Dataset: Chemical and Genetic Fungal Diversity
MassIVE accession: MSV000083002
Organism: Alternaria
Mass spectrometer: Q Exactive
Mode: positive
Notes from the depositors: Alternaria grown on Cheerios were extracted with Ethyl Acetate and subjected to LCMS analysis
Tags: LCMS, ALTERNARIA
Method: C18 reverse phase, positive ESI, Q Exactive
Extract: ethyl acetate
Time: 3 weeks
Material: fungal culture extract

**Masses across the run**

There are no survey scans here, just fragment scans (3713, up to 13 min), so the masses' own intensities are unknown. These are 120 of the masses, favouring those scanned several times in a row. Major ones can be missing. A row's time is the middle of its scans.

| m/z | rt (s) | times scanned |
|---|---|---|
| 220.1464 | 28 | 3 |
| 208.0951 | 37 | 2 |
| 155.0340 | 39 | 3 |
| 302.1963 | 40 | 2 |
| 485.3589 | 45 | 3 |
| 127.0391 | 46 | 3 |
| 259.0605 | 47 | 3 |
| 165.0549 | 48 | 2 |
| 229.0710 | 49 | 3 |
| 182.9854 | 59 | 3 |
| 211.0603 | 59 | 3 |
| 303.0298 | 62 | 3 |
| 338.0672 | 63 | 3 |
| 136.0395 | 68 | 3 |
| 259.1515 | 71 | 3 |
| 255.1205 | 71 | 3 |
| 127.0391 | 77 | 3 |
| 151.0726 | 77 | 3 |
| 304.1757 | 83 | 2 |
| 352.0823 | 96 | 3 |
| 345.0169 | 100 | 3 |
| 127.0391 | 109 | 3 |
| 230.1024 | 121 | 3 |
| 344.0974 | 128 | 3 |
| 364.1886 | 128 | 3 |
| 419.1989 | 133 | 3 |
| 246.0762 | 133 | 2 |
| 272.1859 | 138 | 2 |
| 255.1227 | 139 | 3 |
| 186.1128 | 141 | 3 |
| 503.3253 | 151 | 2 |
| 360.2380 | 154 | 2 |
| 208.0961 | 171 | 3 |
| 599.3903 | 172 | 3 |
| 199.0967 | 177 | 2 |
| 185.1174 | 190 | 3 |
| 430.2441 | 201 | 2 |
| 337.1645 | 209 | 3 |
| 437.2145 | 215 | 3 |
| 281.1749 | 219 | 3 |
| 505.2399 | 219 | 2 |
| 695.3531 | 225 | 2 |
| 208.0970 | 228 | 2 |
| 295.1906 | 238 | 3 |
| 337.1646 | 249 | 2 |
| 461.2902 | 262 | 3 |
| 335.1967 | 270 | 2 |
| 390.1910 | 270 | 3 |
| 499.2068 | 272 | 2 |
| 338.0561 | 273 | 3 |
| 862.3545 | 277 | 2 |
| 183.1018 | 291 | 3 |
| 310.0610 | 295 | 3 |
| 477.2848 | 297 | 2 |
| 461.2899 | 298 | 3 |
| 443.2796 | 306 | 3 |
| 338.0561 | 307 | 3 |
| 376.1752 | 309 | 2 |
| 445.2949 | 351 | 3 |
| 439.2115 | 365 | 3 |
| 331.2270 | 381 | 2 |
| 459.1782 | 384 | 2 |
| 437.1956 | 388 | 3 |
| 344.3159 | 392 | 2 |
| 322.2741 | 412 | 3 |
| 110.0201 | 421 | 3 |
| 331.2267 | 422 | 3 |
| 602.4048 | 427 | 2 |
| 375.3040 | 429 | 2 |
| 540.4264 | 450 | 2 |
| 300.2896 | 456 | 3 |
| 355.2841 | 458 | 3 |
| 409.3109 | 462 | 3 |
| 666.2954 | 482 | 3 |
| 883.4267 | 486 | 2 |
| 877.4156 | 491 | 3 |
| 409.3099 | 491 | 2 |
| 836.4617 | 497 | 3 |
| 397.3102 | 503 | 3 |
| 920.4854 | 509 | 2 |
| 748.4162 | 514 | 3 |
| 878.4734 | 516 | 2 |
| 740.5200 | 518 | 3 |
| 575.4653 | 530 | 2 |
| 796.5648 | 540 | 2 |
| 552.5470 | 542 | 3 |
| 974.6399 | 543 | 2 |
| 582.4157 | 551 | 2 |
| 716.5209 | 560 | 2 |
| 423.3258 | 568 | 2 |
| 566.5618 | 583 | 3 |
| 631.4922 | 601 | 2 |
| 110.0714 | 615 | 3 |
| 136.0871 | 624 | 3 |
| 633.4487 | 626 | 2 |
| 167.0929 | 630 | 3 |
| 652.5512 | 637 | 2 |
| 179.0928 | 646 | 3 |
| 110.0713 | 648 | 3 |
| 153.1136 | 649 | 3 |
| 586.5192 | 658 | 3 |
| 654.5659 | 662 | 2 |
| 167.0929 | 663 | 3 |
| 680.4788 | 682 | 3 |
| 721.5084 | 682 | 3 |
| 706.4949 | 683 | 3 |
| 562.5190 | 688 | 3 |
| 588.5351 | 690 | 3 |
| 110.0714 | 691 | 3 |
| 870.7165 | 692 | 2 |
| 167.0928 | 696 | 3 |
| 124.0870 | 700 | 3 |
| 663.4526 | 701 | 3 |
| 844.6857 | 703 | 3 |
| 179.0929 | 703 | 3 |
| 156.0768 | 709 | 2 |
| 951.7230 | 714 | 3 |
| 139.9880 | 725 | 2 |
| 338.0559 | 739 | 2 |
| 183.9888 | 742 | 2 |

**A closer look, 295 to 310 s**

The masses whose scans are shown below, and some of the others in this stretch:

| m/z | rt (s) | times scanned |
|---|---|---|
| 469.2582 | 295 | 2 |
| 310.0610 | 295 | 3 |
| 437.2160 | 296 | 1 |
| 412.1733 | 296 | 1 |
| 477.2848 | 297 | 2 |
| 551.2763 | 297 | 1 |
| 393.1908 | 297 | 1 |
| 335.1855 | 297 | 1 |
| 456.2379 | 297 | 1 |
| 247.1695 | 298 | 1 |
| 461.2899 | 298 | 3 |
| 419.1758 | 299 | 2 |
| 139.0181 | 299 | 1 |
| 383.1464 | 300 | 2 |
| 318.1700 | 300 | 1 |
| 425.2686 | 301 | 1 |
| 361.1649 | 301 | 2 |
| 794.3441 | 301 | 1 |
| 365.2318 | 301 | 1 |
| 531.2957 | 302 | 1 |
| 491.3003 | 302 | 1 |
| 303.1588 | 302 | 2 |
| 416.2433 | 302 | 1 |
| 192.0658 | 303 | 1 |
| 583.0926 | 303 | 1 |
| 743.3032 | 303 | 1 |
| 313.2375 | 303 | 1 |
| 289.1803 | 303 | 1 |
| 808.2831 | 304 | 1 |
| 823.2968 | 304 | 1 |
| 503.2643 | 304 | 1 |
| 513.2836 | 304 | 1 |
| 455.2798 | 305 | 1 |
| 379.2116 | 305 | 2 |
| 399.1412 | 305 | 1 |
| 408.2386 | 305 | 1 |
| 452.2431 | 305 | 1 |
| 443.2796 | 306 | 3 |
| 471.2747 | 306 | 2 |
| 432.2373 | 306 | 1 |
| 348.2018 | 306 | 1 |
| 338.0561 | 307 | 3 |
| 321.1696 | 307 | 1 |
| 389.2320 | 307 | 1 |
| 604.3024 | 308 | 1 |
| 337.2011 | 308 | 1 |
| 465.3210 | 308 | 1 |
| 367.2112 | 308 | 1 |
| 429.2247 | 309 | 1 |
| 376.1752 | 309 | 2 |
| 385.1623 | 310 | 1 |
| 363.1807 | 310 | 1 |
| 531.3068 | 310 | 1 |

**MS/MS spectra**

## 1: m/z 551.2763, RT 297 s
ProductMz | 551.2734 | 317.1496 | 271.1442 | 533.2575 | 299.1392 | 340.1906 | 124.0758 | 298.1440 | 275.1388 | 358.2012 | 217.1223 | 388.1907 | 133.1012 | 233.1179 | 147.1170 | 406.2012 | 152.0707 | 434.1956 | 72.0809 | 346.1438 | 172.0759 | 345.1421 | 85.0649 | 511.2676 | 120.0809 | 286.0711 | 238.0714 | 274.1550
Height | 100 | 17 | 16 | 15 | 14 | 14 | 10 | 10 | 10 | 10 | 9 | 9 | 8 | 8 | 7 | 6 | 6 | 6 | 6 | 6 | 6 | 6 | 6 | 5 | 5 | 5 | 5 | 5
Likely formula C31H38N2O7 ([M+H]+, ion C31H39N2O7+).
Peak formulas, by exact mass: 72.0809 = C4H10N+; 85.0649 = C5H9O+; 120.0809 = C8H10N+; 124.0758 = C7H10NO+; 133.1012 = C10H13+; 147.1170 = C11H15+; 152.0707 = C8H10NO2+; 172.0759 = C11H10NO+; 217.1223 = C14H17O2+; 233.1179 = C14H17O3+; 238.0714 = C11H12NO5+; 271.1442 = C16H19N2O2+; 275.1388 = C15H19N2O3+; 286.0711 = C15H12NO5+; 298.1440 = C18H20NO3+; 299.1392 = C17H19N2O3+; 317.1496 = C17H21N2O4+; 340.1906 = C21H26NO3+; 346.1438 = C22H20NO3+; 358.2012 = C21H28NO4+ (loss of C10H11NO3); 388.1907 = C25H26NO3+ (loss of C6H13NO4); 406.2012 = C25H28NO4+ (loss of C6H11NO3); 434.1956 = C26H28NO5+ (loss of C5H11NO2); 511.2676 = C30H39O7+ (loss of CN2); 551.2734 = precursor

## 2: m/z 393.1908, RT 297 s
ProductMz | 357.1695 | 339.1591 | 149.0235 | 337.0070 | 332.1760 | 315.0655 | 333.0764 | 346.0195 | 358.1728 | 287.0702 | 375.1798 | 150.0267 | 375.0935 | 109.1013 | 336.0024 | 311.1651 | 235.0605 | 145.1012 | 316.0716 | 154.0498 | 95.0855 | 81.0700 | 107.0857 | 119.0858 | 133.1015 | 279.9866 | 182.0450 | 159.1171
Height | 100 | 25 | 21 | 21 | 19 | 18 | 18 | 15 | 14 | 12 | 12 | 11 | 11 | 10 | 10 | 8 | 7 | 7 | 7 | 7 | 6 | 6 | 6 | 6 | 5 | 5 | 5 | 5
The ion is C21H29O7+. A better scan would help confirm this.
Peak formulas, by exact mass: 81.0700 = C6H9+; 95.0855 = C7H11+; 107.0857 = C8H11+; 109.1013 = C8H13+; 119.0858 = C9H11+; 133.1015 = C10H13+; 145.1012 = C11H13+; 149.0235 = C8H5O3+; 159.1171 = C12H15+; 235.0605 = C12H11O5+ (loss of C9H18O2); 311.1651 = C20H23O3+; 339.1591 = C21H23O4+ (loss of 3 H2O); 357.1695 = C21H25O5+ (loss of 2 H2O); 375.1798 = C21H27O6+ (loss of H2O)

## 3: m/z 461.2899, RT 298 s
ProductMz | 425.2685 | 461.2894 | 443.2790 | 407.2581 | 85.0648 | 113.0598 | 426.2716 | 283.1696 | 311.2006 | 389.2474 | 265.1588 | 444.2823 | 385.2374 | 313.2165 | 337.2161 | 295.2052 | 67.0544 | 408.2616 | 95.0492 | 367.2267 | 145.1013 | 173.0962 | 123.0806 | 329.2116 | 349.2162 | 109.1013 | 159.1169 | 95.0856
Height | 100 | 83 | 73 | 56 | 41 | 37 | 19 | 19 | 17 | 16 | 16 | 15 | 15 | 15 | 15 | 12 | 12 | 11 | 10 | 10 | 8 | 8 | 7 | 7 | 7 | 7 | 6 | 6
The ion is C27H41O6+.
Peak formulas, by exact mass: 67.0544 = C5H7+; 85.0648 = C5H9O+; 95.0492 = C6H7O+; 95.0856 = C7H11+; 109.1013 = C8H13+; 113.0598 = C6H9O2+; 123.0806 = C8H11O+; 145.1013 = C11H13+; 159.1169 = C12H15+; 173.0962 = C12H13O+; 283.1696 = C19H23O2+ (loss of C8H18O4); 295.2052 = C21H27O+ (loss of C6H14O5); 311.2006 = C21H27O2+ (loss of C6H14O4); 313.2165 = C21H29O2+ (loss of C6H12O4); 329.2116 = C21H29O3+ (loss of C6H12O3); 349.2162 = C24H29O2+; 367.2267 = C24H31O3+; 385.2374 = C24H33O4+ (loss of C3H8O2); 389.2474 = C27H33O2+; 407.2581 = C27H35O3+ (loss of 3 H2O); 425.2685 = C27H37O4+ (loss of 2 H2O); 443.2790 = C27H39O5+ (loss of H2O); 461.2894 = precursor

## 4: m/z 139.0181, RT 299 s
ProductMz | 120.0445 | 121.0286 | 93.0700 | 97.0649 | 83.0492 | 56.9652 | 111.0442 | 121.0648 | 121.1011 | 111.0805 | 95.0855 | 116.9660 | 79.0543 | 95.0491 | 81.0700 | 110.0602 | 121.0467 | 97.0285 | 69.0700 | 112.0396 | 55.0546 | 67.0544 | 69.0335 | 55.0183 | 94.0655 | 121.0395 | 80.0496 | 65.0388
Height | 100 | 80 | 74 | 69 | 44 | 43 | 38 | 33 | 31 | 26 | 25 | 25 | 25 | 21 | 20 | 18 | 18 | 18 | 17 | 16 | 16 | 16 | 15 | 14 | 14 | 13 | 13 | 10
Likely calcium adduct ion: CaC4H7N2O+. A better scan would help confirm this.

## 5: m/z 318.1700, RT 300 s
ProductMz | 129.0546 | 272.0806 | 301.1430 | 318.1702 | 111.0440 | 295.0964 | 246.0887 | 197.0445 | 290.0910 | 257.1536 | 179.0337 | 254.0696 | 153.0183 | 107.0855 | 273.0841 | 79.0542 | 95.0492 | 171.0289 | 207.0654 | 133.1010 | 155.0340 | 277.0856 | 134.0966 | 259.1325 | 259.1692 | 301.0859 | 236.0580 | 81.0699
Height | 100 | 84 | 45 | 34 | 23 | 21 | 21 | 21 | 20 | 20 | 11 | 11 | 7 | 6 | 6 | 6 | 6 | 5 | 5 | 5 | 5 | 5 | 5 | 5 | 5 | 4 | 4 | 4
Likely formula C18H20O4 ([M+NH4]+, ion C18H24NO4+).
Peak formulas, by exact mass: 79.0542 = C6H7+; 81.0699 = C6H9+; 95.0492 = C6H7O+; 107.0855 = C8H11+; 111.0440 = C6H7O2+; 129.0546 = C6H9O3+ (loss of C12H15NO); 133.1010 = C10H13+ (loss of C8H11NO4); 153.0183 = C7H5O4+ (loss of C11H19N); 155.0340 = C7H7O4+ (loss of C11H17N); 179.0337 = C9H7O4+ (loss of C9H17N); 207.0654 = C11H11O4+ (loss of C7H13N); 246.0887 = C14H14O4+•; 257.1536 = C17H21O2+ (loss of CH3NO2); 259.1325 = C16H19O3+ (loss of C2H5NO); 259.1692 = C17H23O2+ (loss of CHNO2); 301.1430 = C18H21O4+ (loss of NH3); 318.1702 = precursor

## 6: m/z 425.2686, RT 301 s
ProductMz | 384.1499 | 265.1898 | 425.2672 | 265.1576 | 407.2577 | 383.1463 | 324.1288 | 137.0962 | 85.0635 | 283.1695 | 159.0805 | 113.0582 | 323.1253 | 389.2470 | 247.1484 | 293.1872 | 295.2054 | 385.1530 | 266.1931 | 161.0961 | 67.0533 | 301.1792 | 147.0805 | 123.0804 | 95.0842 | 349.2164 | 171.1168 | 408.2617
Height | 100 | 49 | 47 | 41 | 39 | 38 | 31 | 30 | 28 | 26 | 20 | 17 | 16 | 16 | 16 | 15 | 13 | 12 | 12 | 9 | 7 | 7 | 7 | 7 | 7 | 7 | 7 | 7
Ion formula probably C27H37O4+. A better scan would help confirm this.

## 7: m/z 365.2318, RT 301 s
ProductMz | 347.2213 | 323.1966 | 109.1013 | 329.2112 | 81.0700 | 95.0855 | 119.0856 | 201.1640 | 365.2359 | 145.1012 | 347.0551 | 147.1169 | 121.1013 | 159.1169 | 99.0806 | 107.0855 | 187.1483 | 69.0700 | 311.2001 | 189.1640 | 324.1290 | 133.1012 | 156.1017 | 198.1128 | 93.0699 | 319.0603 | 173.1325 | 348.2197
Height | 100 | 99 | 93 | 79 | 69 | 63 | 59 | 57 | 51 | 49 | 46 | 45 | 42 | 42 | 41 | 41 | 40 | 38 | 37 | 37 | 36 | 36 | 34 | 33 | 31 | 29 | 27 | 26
Likely formula C21H32O5 ([M+H]+, ion C21H33O5+).
Peak formulas, by exact mass: 69.0700 = C5H9+; 81.0700 = C6H9+; 93.0699 = C7H9+; 95.0855 = C7H11+; 99.0806 = C6H11O+; 107.0855 = C8H11+; 109.1013 = C8H13+; 119.0856 = C9H11+; 133.1012 = C10H13+; 145.1012 = C11H13+; 147.1169 = C11H15+; 159.1169 = C12H15+; 173.1325 = C13H17+ (loss of C8H16O5); 187.1483 = C14H19+ (loss of C7H14O5); 189.1640 = C14H21+ (loss of C7H12O5); 201.1640 = C15H21+ (loss of C6H12O5); 311.2001 = C21H27O2+ (loss of 3 H2O); 329.2112 = C21H29O3+ (loss of 2 H2O); 347.2213 = C21H31O4+ (loss of H2O); 365.2359 = precursor

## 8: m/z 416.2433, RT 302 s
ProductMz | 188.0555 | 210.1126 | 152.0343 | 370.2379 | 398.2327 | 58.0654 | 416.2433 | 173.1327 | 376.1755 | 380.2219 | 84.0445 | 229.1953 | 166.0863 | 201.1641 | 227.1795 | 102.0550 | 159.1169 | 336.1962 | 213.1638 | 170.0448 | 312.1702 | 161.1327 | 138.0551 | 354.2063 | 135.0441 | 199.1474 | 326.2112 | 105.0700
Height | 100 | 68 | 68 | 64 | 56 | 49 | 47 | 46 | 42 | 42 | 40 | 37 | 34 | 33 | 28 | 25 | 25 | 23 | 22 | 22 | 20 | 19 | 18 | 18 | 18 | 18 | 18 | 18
Likely formula C24H33NO5 ([M+H]+, ion C24H34NO5+).
Peak formulas, by exact mass: 58.0654 = C3H8N+; 84.0445 = C4H6NO+; 102.0550 = C4H8NO2+; 105.0700 = C8H9+; 135.0441 = C8H7O2+; 138.0551 = C7H8NO2+; 152.0343 = C7H6NO3+; 159.1169 = C12H15+; 161.1327 = C12H17+; 166.0863 = C9H12NO2+; 170.0448 = C7H8NO4+; 173.1327 = C13H17+; 188.0555 = C7H10NO5+; 199.1474 = C15H19+; 201.1641 = C15H21+; 210.1126 = C11H16NO3+; 213.1638 = C16H21+; 227.1795 = C17H23+ (loss of C7H11NO5); 229.1953 = C17H25+ (loss of C7H9NO5); 326.2112 = C21H28NO2+ (loss of C3H6O3); 336.1962 = C22H26NO2+; 354.2063 = C22H28NO3+ (loss of C2H6O2); 370.2379 = C23H32NO3+ (loss of CH2O2); 380.2219 = C24H30NO3+ (loss of 2 H2O); 398.2327 = C24H32NO4+ (loss of H2O); 416.2433 = precursor

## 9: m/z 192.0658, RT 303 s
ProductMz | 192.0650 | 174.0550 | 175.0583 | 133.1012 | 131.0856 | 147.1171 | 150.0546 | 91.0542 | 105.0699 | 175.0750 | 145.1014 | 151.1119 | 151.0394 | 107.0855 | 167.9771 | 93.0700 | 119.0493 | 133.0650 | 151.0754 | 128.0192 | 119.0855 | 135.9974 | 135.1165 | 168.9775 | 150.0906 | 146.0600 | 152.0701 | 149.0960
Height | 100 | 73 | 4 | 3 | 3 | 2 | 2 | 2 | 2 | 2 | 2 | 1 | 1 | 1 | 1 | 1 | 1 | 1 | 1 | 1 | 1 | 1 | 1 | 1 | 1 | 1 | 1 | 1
The ion is C10H10NO3+.
Peak formulas, by exact mass: 174.0550 = C10H8NO2+ (loss of H2O); 192.0650 = precursor

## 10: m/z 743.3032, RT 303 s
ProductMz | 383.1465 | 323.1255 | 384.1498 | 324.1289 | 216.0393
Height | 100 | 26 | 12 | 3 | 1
Ion formula probably C40H48NaO12+.
Peak formulas, by exact mass: 323.1255 = C18H20NaO4+; 383.1465 = C20H24NaO6+

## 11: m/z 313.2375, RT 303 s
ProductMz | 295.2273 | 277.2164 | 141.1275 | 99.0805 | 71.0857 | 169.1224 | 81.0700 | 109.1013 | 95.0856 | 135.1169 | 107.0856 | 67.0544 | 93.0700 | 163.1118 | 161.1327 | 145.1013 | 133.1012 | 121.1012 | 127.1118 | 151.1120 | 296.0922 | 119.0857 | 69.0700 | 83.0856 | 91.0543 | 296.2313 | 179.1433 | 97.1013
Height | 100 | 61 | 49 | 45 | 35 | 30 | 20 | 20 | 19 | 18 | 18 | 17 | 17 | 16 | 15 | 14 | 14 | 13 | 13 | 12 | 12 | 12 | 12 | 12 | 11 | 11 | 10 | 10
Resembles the [M+H]+ spectrum of FA 18:2;O (m/z 297.2424); the precursor differs by +O. 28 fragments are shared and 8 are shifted. Ion C18H33O4+, neutral C18H32O4. Probably an extra oxygen (hydroxylated or oxidized form); the site is not known. The formula is firmer than the structure.
Peak formulas, by exact mass: 67.0544 = C5H7+; 69.0700 = C5H9+; 71.0857 = C5H11+; 81.0700 = C6H9+; 83.0856 = C6H11+; 91.0543 = C7H7+; 93.0700 = C7H9+; 95.0856 = C7H11+; 97.1013 = C7H13+; 99.0805 = C6H11O+; 107.0856 = C8H11+; 109.1013 = C8H13+; 119.0857 = C9H11+; 127.1118 = C8H15O+ (loss of C10H18O3); 133.1012 = C10H13+; 135.1169 = C10H15+ (loss of C8H18O4); 145.1013 = C11H13+; 151.1120 = C10H15O+ (loss of C8H18O3); 161.1327 = C12H17+; 163.1118 = C11H15O+; 169.1224 = C10H17O2+ (loss of C8H16O2); 179.1433 = C12H19O+ (loss of C6H14O3); 277.2164 = C18H29O2+ (loss of 2 H2O); 295.2273 = C18H31O3+ (loss of H2O)

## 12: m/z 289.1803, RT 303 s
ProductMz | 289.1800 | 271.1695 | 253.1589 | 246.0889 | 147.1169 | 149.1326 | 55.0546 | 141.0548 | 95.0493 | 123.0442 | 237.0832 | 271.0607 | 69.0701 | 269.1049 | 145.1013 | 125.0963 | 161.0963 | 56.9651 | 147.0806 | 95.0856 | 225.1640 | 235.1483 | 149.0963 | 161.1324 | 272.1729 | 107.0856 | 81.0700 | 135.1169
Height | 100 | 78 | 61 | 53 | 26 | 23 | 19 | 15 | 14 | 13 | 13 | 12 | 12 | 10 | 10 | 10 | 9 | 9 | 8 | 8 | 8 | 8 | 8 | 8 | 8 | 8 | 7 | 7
Likely formula C18H24O3 ([M+H]+, ion C18H25O3+).
Peak formulas, by exact mass: 55.0546 = C4H7+; 69.0701 = C5H9+; 81.0700 = C6H9+; 95.0493 = C6H7O+ (loss of C12H18O2); 95.0856 = C7H11+ (loss of C11H14O3); 107.0856 = C8H11+ (loss of C10H14O3); 123.0442 = C7H7O2+ (loss of C11H18O); 125.0963 = C8H13O+ (loss of C10H12O2); 135.1169 = C10H15+ (loss of C8H10O3); 141.0548 = C7H9O3+ (loss of C11H16); 145.1013 = C11H13+ (loss of C7H12O3); 147.0806 = C10H11O+ (loss of C8H14O2); 147.1169 = C11H15+ (loss of C7H10O3); 149.0963 = C10H13O+ (loss of C8H12O2); 149.1326 = C11H17+ (loss of C7H8O3); 161.0963 = C11H13O+ (loss of C7H12O2); 161.1324 = C12H17+ (loss of C6H8O3); 225.1640 = C17H21+ (loss of CH2O2 + H2O); 235.1483 = C18H19+ (loss of 3 H2O); 253.1589 = C18H21O+ (loss of 2 H2O); 271.1695 = C18H23O2+ (loss of H2O); 289.1800 = precursor
Chance of each structure for C18H24O3 [M+H]+: CC12CCC3C4CC(O)C(=O)C=C4CCC3C1CCC2=O: 0.15; CC12CCC3C(CCC4=CC(=O)CC(O)C43)C1CCC2=O: 0.07; CC12CCC3C(CCC4=CC(=O)C5OC5C43)C1CCC2O: 0.07; Refisolone, CC12CCC3C(CCC4=CC(=O)CCC43O)C1CC1OC12: 0.06; CC12CCC34OC35CCC(=O)C=C5CCC4C1CCC2O: 0.05; other: 0.60

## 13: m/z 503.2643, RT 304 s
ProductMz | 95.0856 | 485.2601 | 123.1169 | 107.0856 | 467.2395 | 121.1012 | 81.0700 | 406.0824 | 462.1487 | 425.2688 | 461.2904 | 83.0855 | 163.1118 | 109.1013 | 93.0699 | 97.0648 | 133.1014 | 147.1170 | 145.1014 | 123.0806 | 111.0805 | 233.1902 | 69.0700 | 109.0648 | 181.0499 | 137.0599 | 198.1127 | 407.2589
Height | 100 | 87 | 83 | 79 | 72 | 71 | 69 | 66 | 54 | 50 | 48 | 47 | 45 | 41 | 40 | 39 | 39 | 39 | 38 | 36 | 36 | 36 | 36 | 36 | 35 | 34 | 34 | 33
Ion formula probably C28H39O8+.
Peak formulas, by exact mass: 69.0700 = C5H9+; 81.0700 = C6H9+; 83.0855 = C6H11+; 93.0699 = C7H9+; 95.0856 = C7H11+; 97.0648 = C6H9O+; 107.0856 = C8H11+; 109.0648 = C7H9O+; 109.1013 = C8H13+; 111.0805 = C7H11O+; 123.0806 = C8H11O+; 123.1169 = C9H15+; 133.1014 = C10H13+; 137.0599 = C8H9O2+; 145.1014 = C11H13+; 147.1170 = C11H15+; 163.1118 = C11H15O+; 181.0499 = C9H9O4+; 233.1902 = C16H25O+; 407.2589 = C27H35O3+ (loss of CH4O5); 425.2688 = C27H37O4+ (loss of CH2O4)

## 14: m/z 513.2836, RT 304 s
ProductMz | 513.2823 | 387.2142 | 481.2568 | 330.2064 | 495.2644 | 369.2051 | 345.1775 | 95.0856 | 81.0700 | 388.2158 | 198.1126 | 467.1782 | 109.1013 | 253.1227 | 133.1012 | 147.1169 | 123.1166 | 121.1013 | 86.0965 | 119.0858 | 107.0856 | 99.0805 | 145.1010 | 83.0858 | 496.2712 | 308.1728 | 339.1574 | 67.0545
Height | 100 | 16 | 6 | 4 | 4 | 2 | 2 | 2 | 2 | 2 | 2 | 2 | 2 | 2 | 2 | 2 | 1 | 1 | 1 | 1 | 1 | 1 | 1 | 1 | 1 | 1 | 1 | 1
Likely formula C28H42O7 ([M+Na]+, ion C28H42NaO7+). Likely class: Steroids and steroid derivatives. A better scan would help confirm this.
Peak formulas, by exact mass: 67.0545 = C5H7+; 81.0700 = C6H9+; 83.0858 = C6H11+; 95.0856 = C7H11+; 99.0805 = C6H11O+; 107.0856 = C8H11+; 109.1013 = C8H13+; 119.0858 = C9H11+; 123.1166 = C9H15+; 133.1012 = C10H13+; 145.1010 = C11H13+; 147.1169 = C11H15+; 253.1227 = C17H17O2+; 339.1574 = C19H24NaO4+ (loss of C9H18O3); 369.2051 = C23H29O4+; 387.2142 = C21H32NaO5+ (loss of C7H10O2); 481.2568 = C27H38NaO6+ (loss of CH4O); 513.2823 = precursor

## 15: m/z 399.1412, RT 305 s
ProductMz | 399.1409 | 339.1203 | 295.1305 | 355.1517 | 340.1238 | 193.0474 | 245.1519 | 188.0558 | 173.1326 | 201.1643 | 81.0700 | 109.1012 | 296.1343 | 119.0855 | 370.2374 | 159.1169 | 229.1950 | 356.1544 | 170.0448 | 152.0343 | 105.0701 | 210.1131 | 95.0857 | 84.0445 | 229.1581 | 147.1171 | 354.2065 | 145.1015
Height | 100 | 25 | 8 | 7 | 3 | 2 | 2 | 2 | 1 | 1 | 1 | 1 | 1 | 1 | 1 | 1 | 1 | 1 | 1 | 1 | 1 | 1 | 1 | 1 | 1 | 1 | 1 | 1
Likely formula C20H24O7 ([M+Na]+, ion C20H24NaO7+).
Peak formulas, by exact mass: 81.0700 = C6H9+; 109.1012 = C8H13+; 173.1326 = C13H17+; 193.0474 = C8H10NaO4+; 201.1643 = C15H21+ (loss of C5H3NaO7); 295.1305 = C17H20NaO3+ (loss of C3H4O4); 339.1203 = C18H20NaO5+ (loss of C2H4O2); 355.1517 = C19H24NaO5+ (loss of CO2); 399.1409 = precursor

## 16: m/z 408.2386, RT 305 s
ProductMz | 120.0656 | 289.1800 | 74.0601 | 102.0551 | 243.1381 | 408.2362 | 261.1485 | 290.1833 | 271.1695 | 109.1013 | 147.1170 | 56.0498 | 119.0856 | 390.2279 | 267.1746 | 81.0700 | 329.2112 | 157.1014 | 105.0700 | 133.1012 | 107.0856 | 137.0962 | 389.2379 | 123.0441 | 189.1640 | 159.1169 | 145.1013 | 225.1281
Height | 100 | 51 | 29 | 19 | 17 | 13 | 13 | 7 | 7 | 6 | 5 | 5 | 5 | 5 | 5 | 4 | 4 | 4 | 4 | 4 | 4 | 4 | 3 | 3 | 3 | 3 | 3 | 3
Likely formula C22H33NO6 ([M+H]+, ion C22H34NO6+).
Peak formulas, by exact mass: 56.0498 = C3H6N+; 74.0601 = C3H8NO+; 81.0700 = C6H9+; 102.0551 = C4H8NO2+; 109.1013 = C8H13+; 119.0856 = C9H11+; 120.0656 = C4H10NO3+; 147.1170 = C11H15+; 157.1014 = C12H13+; 243.1381 = C16H19O2+ (loss of C6H15NO4); 261.1485 = C16H21O3+ (loss of C6H13NO3); 267.1746 = C19H23O+; 271.1695 = C18H23O2+ (loss of C4H11NO4); 289.1800 = C18H25O3+ (loss of C4H9NO3); 329.2112 = C21H29O3+ (loss of CH5NO3); 390.2279 = C22H32NO5+ (loss of H2O); 408.2362 = precursor

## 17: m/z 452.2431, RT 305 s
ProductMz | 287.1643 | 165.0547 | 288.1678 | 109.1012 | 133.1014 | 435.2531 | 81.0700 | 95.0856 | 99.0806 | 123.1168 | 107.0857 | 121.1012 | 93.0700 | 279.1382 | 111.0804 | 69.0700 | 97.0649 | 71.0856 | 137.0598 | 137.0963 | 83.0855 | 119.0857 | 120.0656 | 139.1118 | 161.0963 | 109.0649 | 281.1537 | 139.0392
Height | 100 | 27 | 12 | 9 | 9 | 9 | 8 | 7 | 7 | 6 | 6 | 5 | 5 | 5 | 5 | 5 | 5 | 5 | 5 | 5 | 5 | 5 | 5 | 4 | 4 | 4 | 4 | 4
Tentative formulas, best first: C27H34NO5+, score 0.82. If C27H34NO5+: assigned ions: 287.1643 C18H23O3+, 281.1537 C19H21O2+, 279.1382 C19H19O2+, 165.0547 C9H9O3+, 161.0963 C11H13O+, 139.1118 C9H15O+, 139.0392 C7H7O3+, 137.0963 C9H13O+, 137.0598 C8H9O2+, 133.1014 C10H13+, 123.1168 C9H15+, 120.0656 C4H10NO3+, 119.0857 C9H11+, 111.0804 C7H11O+, 109.1012 C8H13+, 109.0649 C7H9O+, 107.0857 C8H11+, 99.0806 C6H11O+, 97.0649 C6H9O+, 95.0856 C7H11+, 93.0700 C7H9+, 83.0855 C6H11+, 81.0700 C6H9+, 71.0856 C5H11+, 69.0700 C5H9+.

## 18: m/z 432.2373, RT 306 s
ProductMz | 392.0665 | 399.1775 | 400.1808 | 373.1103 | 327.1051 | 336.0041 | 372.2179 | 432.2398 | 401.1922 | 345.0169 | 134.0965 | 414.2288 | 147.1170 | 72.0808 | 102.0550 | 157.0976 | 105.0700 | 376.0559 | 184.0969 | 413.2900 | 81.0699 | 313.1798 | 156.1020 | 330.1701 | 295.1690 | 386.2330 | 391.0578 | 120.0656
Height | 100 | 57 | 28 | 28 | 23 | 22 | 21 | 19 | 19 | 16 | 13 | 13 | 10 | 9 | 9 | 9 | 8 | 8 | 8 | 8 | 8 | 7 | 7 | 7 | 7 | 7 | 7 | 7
Ion formula probably C24H34NO6+. A better scan would help confirm this. Much of the strong signal is not assigned to this ion.

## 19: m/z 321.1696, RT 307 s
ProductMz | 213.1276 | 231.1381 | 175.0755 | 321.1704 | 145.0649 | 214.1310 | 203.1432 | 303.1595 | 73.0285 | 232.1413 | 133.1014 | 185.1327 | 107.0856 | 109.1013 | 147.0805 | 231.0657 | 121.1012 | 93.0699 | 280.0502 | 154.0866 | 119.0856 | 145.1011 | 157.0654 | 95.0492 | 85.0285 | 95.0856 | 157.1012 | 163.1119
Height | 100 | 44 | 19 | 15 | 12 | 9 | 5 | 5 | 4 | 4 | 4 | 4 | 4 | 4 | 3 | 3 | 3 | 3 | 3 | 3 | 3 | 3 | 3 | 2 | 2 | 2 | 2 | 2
Likely formula C18H24O5 ([M+H]+, ion C18H25O5+).
Peak formulas, by exact mass: 73.0285 = C3H5O2+; 133.1014 = C10H13+ (loss of C8H12O5); 145.0649 = C10H9O+ (loss of C8H16O4); 175.0755 = C11H11O2+ (loss of C7H14O3); 203.1432 = C14H19O+ (loss of C4H6O4); 213.1276 = C15H17O+ (loss of C3H8O4); 231.1381 = C15H19O2+ (loss of C3H6O3); 303.1595 = C18H23O4+ (loss of H2O); 321.1704 = precursor

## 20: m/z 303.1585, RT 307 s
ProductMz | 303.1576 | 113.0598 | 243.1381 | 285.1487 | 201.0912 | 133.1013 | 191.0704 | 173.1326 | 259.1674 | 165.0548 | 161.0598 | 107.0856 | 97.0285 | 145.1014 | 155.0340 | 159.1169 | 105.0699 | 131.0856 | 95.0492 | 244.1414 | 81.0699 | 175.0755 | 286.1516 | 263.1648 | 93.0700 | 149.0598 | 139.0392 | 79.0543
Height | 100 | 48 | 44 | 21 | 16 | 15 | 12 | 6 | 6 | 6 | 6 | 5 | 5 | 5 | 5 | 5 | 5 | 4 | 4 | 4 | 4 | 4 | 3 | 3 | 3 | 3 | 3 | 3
The ion is C18H23O4+.
Peak formulas, by exact mass: 79.0543 = C6H7+; 81.0699 = C6H9+; 93.0700 = C7H9+; 95.0492 = C6H7O+; 97.0285 = C5H5O2+; 105.0699 = C8H9+ (loss of C10H14O4); 107.0856 = C8H11+ (loss of C10H12O4); 113.0598 = C6H9O2+ (loss of C12H14O2); 131.0856 = C10H11+ (loss of C8H12O4); 133.1013 = C10H13+ (loss of C8H10O4); 139.0392 = C7H7O3+ (loss of C11H16O); 145.1014 = C11H13+ (loss of C7H10O4); 149.0598 = C9H9O2+ (loss of C9H14O2); 155.0340 = C7H7O4+ (loss of C11H16); 159.1169 = C12H15+ (loss of C6H8O4); 161.0598 = C10H9O2+ (loss of C8H14O2); 165.0548 = C9H9O3+ (loss of C9H14O); 173.1326 = C13H17+ (loss of C5H6O4); 175.0755 = C11H11O2+ (loss of C7H12O2); 191.0704 = C11H11O3+ (loss of C7H12O); 201.0912 = C13H13O2+ (loss of C5H10O2); 243.1381 = C16H19O2+ (loss of C2H4O2); 285.1487 = C18H21O3+ (loss of H2O); 303.1576 = precursor

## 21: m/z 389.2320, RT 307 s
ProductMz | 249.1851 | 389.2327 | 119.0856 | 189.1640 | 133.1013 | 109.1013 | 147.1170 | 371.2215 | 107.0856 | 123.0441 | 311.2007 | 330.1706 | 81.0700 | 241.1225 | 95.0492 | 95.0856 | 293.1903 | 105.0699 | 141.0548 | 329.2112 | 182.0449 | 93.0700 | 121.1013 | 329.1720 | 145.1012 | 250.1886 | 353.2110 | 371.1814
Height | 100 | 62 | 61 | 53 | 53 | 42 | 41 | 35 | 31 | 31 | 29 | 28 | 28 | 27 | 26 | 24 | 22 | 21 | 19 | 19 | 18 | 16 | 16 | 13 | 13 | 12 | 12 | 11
The ion is C23H33O5+.
Peak formulas, by exact mass: 81.0700 = C6H9+; 93.0700 = C7H9+; 95.0492 = C6H7O+; 95.0856 = C7H11+; 105.0699 = C8H9+; 107.0856 = C8H11+; 109.1013 = C8H13+; 119.0856 = C9H11+; 123.0441 = C7H7O2+; 133.1013 = C10H13+; 141.0548 = C7H9O3+; 145.1012 = C11H13+; 147.1170 = C11H15+; 189.1640 = C14H21+; 241.1225 = C16H17O2+ (loss of C7H16O3); 249.1851 = C16H25O2+ (loss of C7H8O3); 293.1903 = C21H25O+; 311.2007 = C21H27O2+ (loss of C2H6O3); 329.2112 = C21H29O3+ (loss of C2H4O2); 353.2110 = C23H29O3+ (loss of 2 H2O); 371.2215 = C23H31O4+ (loss of H2O); 389.2327 = precursor

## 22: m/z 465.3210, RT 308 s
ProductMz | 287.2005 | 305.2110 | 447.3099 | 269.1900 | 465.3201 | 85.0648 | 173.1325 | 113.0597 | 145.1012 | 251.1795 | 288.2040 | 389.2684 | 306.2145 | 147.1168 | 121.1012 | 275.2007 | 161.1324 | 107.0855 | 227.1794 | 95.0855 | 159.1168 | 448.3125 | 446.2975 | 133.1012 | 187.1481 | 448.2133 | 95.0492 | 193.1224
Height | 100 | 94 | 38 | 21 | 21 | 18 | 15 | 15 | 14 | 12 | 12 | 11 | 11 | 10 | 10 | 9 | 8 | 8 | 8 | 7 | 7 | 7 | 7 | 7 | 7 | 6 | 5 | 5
The ion is C27H45O6+. Likely class: Steroids and steroid derivatives.
Peak formulas, by exact mass: 85.0648 = C5H9O+; 95.0492 = C6H7O+; 95.0855 = C7H11+; 107.0855 = C8H11+; 113.0597 = C6H9O2+; 133.1012 = C10H13+; 145.1012 = C11H13+; 147.1168 = C11H15+; 159.1168 = C12H15+; 161.1324 = C12H17+; 173.1325 = C13H17+; 187.1481 = C14H19+; 193.1224 = C12H17O2+; 227.1794 = C17H23+; 251.1795 = C19H23+; 275.2007 = C18H27O2+ (loss of C9H18O4); 287.2005 = C19H27O2+ (loss of C8H18O4); 305.2110 = C19H29O3+ (loss of C8H16O3); 389.2684 = C24H37O4+ (loss of C3H8O2); 447.3099 = C27H43O5+ (loss of H2O); 465.3201 = precursor

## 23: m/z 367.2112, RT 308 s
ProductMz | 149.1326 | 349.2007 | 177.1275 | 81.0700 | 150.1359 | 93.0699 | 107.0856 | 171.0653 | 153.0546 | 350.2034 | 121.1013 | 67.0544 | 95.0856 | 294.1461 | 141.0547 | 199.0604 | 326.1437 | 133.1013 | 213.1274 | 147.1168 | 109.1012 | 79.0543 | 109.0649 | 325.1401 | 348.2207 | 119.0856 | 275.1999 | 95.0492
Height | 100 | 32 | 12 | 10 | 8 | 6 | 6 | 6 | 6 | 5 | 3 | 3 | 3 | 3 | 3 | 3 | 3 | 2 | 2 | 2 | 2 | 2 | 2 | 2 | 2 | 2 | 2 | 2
The ion is C20H31O6+.
Peak formulas, by exact mass: 81.0700 = C6H9+; 93.0699 = C7H9+; 107.0856 = C8H11+; 149.1326 = C11H17+; 153.0546 = C8H9O3+; 171.0653 = C8H11O4+ (loss of C12H20O2); 177.1275 = C12H17O+ (loss of C8H14O5); 349.2007 = C20H29O5+ (loss of H2O)

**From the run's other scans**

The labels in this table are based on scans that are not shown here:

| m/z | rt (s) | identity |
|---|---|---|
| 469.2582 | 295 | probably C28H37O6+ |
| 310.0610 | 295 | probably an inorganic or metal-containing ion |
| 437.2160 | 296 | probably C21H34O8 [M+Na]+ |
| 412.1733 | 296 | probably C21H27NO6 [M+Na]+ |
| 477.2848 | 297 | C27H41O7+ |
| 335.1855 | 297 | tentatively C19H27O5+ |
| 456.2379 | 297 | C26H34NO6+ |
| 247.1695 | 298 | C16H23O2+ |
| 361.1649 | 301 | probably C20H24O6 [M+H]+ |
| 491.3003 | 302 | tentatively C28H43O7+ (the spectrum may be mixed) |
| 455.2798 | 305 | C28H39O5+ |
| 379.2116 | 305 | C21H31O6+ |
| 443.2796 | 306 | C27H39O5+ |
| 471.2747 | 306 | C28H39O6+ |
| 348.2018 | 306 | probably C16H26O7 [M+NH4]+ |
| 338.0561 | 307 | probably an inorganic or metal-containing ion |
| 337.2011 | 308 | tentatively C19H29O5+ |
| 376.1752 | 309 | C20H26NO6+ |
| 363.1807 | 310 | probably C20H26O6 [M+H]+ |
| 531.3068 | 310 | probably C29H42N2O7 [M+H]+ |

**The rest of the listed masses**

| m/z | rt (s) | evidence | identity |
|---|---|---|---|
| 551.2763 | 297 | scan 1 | probably C31H38N2O7 [M+H]+ |
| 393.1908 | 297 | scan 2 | probably C21H29O7+ |
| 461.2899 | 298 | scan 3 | C27H41O6+ |
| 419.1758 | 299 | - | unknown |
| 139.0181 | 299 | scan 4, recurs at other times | probably a calcium adduct ion (perhaps background, or a peak's tail) |
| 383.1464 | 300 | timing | probably [M+Na]+ of the molecule that gives 361.1649 (C20H24O6) |
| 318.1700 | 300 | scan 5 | probably C18H20O4 [M+NH4]+ |
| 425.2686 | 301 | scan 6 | tentatively C27H37O4+ |
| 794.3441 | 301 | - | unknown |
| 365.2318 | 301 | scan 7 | probably C21H32O5 [M+H]+ |
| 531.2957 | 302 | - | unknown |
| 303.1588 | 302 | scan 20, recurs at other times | C18H23O4+ (perhaps background, or a peak's tail) |
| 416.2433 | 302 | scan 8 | probably C24H33NO5 [M+H]+ |
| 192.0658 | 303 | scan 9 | C10H10NO3+ |
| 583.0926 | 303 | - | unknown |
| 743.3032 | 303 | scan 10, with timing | probably [2M+Na]+ of the molecule that gives 361.1649 (C20H24O6) |
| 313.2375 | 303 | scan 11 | probably C18H32O4 [M+H]+ |
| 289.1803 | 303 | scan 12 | probably C18H24O3 [M+H]+ |
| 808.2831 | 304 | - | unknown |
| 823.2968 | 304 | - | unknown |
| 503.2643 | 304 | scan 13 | tentatively C28H39O8+ |
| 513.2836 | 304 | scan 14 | probably C28H42O7 [M+Na]+ |
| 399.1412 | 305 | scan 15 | probably C20H24O7 [M+Na]+ |
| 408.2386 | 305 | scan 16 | probably C22H33NO6 [M+H]+ |
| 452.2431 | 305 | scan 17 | unknown |
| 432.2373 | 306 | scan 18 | tentatively C24H34NO6+ (the spectrum may be mixed) |
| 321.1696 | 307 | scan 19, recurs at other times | probably C18H24O5 [M+H]+ (perhaps background, or a peak's tail) |
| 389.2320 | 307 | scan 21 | C23H33O5+ |
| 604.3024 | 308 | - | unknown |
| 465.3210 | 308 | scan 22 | C27H45O6+ |
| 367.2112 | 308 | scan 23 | C20H31O6+ |
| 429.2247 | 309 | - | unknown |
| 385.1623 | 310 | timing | probably [M+Na]+ of the molecule that gives 363.1807 (C20H26O6) |

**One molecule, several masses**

- At 301 s, 3 masses probably come from one molecule, C20H24O6: 361.1649 [M+H]+, 383.1464 [M+Na]+ and 743.3032 [2M+Na]+.
- At 310 s, 2 masses probably come from one molecule, C20H26O6: 363.1807 [M+H]+ and 385.1623 [M+Na]+.